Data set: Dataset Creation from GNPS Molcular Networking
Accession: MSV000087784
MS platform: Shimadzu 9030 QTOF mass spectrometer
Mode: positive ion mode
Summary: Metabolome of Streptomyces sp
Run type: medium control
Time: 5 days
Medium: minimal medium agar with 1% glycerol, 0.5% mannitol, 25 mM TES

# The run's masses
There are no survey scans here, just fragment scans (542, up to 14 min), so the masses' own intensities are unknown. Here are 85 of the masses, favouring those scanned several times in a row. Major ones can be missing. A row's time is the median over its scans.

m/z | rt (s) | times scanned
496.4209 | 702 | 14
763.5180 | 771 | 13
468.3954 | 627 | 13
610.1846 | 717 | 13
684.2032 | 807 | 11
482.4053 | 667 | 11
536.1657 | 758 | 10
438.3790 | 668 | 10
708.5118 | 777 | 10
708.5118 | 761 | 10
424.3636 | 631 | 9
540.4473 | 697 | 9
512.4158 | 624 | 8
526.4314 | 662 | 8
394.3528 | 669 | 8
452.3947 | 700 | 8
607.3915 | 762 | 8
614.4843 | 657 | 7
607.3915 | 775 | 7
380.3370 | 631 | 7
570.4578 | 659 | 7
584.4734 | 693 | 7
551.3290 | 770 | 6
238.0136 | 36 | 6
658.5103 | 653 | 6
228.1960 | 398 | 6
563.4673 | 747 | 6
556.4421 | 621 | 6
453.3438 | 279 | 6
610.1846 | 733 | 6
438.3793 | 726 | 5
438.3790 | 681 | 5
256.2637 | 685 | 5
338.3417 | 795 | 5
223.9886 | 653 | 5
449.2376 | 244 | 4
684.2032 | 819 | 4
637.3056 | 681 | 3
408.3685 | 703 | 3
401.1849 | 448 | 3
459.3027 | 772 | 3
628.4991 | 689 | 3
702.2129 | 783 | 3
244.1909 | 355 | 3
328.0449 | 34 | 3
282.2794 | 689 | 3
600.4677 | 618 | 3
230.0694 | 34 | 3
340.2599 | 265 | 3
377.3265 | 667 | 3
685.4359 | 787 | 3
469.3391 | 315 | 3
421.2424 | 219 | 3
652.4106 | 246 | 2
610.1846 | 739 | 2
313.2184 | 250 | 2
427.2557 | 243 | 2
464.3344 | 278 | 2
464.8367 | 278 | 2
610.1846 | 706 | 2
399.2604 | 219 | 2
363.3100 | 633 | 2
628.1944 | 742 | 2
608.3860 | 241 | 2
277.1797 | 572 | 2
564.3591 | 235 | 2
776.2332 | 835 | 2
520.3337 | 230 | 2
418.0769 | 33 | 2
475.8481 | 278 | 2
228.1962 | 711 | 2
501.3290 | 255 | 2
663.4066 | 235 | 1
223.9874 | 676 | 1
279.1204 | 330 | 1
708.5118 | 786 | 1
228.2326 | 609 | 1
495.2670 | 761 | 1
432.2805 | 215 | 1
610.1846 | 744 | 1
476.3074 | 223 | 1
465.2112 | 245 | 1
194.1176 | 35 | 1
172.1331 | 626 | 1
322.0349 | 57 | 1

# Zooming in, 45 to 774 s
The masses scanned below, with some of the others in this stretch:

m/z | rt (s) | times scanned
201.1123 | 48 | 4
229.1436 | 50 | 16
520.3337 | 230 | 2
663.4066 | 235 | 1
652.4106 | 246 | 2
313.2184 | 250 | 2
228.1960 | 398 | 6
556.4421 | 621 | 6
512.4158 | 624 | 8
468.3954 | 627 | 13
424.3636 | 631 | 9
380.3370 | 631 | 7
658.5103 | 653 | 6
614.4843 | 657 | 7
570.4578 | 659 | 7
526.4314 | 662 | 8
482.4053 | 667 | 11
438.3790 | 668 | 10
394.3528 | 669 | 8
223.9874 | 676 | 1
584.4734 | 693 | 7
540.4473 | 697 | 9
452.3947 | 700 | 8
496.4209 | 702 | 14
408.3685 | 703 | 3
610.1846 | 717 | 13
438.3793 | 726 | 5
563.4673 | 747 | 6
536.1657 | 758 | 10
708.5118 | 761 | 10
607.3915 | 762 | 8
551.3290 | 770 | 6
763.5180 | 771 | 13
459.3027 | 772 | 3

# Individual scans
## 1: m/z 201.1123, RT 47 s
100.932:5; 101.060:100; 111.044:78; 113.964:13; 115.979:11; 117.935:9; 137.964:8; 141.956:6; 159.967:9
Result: Composition C10H17O4+; not identified further. A better scan would help confirm this. (p = 0.97).
Assigned peaks:
- m/z 111.044 C6H7O2+
- m/z 101.060 C5H9O2+

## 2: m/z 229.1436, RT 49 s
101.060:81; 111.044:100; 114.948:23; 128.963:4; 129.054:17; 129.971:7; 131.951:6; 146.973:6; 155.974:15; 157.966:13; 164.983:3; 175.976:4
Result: Likely formula C12H20O4 ([M+H]+, ion C12H21O4+). (p = 0.73).
Candidates for C12H20O4 [M+H]+, with the chance of each:
- 1,8-dioxacyclotetradecane-2,7-dione, O=C1CCCCC(=O)OCCCCCCO1, p=20%
- C=CCCCCOC(=O)CCCCC(=O)O (in silico), p=3%
- something else, p=77%
Assigned peaks:
- m/z 129.054 C6H9O3+
- m/z 111.044 C6H7O2+
- m/z 101.060 C5H9O2+

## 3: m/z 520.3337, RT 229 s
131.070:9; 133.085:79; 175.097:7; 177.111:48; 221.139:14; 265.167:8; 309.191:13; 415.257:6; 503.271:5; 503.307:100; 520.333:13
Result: Likely undecaethylene glycol, OCCOCCOCCOCCOCCOCCOCCOCCOCCOCCOCCO (C22H46O12, [M+NH4]+). (p = 0.77). Likely class: Organooxygen compounds.
Candidates for C22H46O12 [M+NH4]+, with the chance of each:
- undecaethylene glycol, OCCOCCOCCOCCOCCOCCOCCOCCOCCOCCOCCO, p=77%
- something else, p=23%
Assigned peaks:
- m/z 520.333 precursor
- m/z 503.307 C22H47O12+
- m/z 221.139 C10H21O5+ (piece *CCOCCOCCOCCOCCO)
- m/z 177.111 C8H17O4+ (piece *CCOCCOCCOCCO)
- m/z 175.097 C8H15O4+
- m/z 133.085 C6H13O3+ (piece *CCOCCOCCO)
- m/z 131.070 C6H11O3+

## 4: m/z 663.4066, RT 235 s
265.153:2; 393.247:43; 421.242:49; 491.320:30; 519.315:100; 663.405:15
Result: Formula candidates: C32H59N2O12+, score 0.20.

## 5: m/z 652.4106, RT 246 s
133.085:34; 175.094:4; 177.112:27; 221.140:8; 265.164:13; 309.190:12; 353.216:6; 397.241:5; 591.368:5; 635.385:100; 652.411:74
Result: Likely HO-PEG14-OH, OCCOCCOCCOCCOCCOCCOCCOCCOCCOCCOCCOCCOCCOCCO (C28H58O15, [M+NH4]+). (p = 0.79). Likely class: Organooxygen compounds.
Candidates for C28H58O15 [M+NH4]+, with the chance of each:
- HO-PEG14-OH, OCCOCCOCCOCCOCCOCCOCCOCCOCCOCCOCCOCCOCCOCCO, p=79%
- something else, p=21%
Assigned peaks:
- m/z 652.411 precursor
- m/z 635.385 C28H59O15+
- m/z 353.216 C16H33O8+ (piece *CCOCCOCCOCCOCCOCCOCCOCCO)
- m/z 309.190 C14H29O7+ (piece *CCOCCOCCOCCOCCOCCOCCO)
- m/z 265.164 C12H25O6+ (piece *CCOCCOCCOCCOCCOCCO)
- m/z 177.112 C8H17O4+ (piece *CCOCCOCCOCCO)
- m/z 133.085 C6H13O3+ (piece *CCOCCOCCO)

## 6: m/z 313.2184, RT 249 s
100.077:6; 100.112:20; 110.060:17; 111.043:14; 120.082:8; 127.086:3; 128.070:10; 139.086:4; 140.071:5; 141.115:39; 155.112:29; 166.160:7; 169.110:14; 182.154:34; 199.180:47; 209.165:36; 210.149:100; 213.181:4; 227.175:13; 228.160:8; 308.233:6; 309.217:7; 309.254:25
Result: By mass alone: 110.060 C6H8NO+, 100.112 C6H14N+.

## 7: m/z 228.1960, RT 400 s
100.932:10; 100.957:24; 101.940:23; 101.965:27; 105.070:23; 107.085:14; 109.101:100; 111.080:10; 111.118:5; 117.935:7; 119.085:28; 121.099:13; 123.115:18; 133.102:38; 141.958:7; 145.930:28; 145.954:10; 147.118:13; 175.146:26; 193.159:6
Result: By mass alone: 111.080 C7H11O+, 109.101 C8H13+. Formula candidates: C13H26NO2+, score 0.27.

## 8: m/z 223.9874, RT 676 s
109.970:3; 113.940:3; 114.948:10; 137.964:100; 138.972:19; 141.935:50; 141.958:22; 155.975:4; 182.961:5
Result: Reads as inorganic or metal-containing ion. (p = 0.80)

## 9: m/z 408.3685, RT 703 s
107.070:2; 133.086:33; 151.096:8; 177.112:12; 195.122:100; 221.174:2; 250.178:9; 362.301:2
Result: Likely formula C22H46O5 ([M+NH4]+, ion C22H50NO5+). (p = 0.90). Likely class: Organooxygen compounds.
Candidates for C22H46O5 [M+NH4]+, with the chance of each:
- 2-[2-[2-(2-tetradecoxyethoxy)ethoxy]ethoxy]ethanol, CCCCCCCCCCCCCCOCCOCCOCCOCCO, p=47%
- CCCCCCCCCCC(C)CCOCCOCCOCCOCCO (in silico), p=3%
- something else, p=50%
Assigned peaks:
- m/z 195.122 C8H19O5+
- m/z 151.096 C6H15O4+

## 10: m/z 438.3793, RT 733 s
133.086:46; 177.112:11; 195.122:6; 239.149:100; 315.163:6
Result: Ion formula probably C23H52NO6+. (p = 0.89).
Candidates for C23H48O6 [M+NH4]+, with the chance of each:
- 2-[2-[2-[2-(2-tridecoxyethoxy)ethoxy]ethoxy]ethoxy]ethanol, CCCCCCCCCCCCCOCCOCCOCCOCCOCCO, p=27%
- something else, p=73%
Assigned peaks:
- m/z 239.149 C10H23O6+
- m/z 195.122 C8H19O5+

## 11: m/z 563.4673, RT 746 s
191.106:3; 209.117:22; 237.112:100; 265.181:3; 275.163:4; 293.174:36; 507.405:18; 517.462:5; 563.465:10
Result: Likely formula C35H62O5 ([M+H]+, ion C35H63O5+). (p = 0.77).
Assigned peaks:
- m/z 563.465 precursor
- m/z 517.462 C34H61O3+
- m/z 507.405 C31H55O5+
- m/z 293.174 C17H25O4+
- m/z 237.112 C13H17O4+
- m/z 209.117 C12H17O3+

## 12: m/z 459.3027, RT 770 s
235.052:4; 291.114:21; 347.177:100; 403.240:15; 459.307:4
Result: Ion formula probably C28H44O3P+. (p = 0.78). Likely class: Benzene and substituted derivatives.
Candidates for C28H43O3P [M+H]+, with the chance of each:
- bis(2,4-ditert-butylphenyl) hydrogen phosphite, CC(C)(C)c1ccc(OP(O)Oc2ccc(C(C)(C)C)cc2C(C)(C)C)c(C(C)(C)C)c1, p=45%
- something else, p=55%
Assigned peaks:
- m/z 459.307 precursor
- m/z 403.240 C24H36O3P+
- m/z 347.177 C20H28O3P+
- m/z 291.114 C16H20O3P+
- m/z 235.052 C12H12O3P+

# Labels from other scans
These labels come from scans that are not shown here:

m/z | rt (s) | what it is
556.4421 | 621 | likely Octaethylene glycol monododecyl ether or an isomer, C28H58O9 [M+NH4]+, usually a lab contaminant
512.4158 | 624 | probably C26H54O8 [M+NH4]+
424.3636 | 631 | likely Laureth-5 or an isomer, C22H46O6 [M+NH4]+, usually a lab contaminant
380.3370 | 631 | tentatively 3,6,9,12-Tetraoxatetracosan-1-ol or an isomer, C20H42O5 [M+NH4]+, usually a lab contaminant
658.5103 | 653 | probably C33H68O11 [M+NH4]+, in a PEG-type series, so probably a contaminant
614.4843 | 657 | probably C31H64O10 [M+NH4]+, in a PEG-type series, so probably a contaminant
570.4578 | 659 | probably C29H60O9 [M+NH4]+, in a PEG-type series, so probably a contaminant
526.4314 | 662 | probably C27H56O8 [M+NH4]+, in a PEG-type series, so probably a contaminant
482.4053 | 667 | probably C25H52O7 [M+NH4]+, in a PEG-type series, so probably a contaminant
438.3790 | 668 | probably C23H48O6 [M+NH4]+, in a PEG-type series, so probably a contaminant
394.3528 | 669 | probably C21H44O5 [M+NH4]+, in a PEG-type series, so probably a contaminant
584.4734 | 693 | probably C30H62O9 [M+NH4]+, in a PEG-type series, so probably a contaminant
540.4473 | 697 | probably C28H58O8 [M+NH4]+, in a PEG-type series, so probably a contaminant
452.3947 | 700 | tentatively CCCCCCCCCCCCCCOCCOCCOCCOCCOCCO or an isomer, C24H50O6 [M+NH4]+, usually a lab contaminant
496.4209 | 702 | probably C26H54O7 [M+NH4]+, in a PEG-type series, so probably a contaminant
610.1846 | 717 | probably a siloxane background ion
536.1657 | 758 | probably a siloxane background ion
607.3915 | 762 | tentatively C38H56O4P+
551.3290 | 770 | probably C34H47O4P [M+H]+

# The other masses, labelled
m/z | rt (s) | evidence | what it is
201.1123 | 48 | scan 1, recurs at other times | probably C10H17O4+ (perhaps background, or a peak's tail)
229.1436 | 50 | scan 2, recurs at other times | probably C12H20O4 [M+H]+ (perhaps background, or a peak's tail)
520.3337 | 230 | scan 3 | likely undecaethylene glycol, C22H46O12 [M+NH4]+, usually a lab contaminant
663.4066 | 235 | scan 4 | no label
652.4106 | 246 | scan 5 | likely HO-PEG14-OH, C28H58O15 [M+NH4]+, usually a lab contaminant
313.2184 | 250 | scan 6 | no label
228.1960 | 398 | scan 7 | no label
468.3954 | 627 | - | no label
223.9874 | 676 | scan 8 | probably an inorganic or metal-containing ion
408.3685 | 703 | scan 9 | probably C22H46O5 [M+NH4]+, in a PEG-type series, so probably a contaminant
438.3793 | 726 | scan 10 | tentatively C23H52NO6+
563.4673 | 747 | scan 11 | probably C35H62O5 [M+H]+
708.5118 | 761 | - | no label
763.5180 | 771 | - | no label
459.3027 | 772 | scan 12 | tentatively C28H44O3P+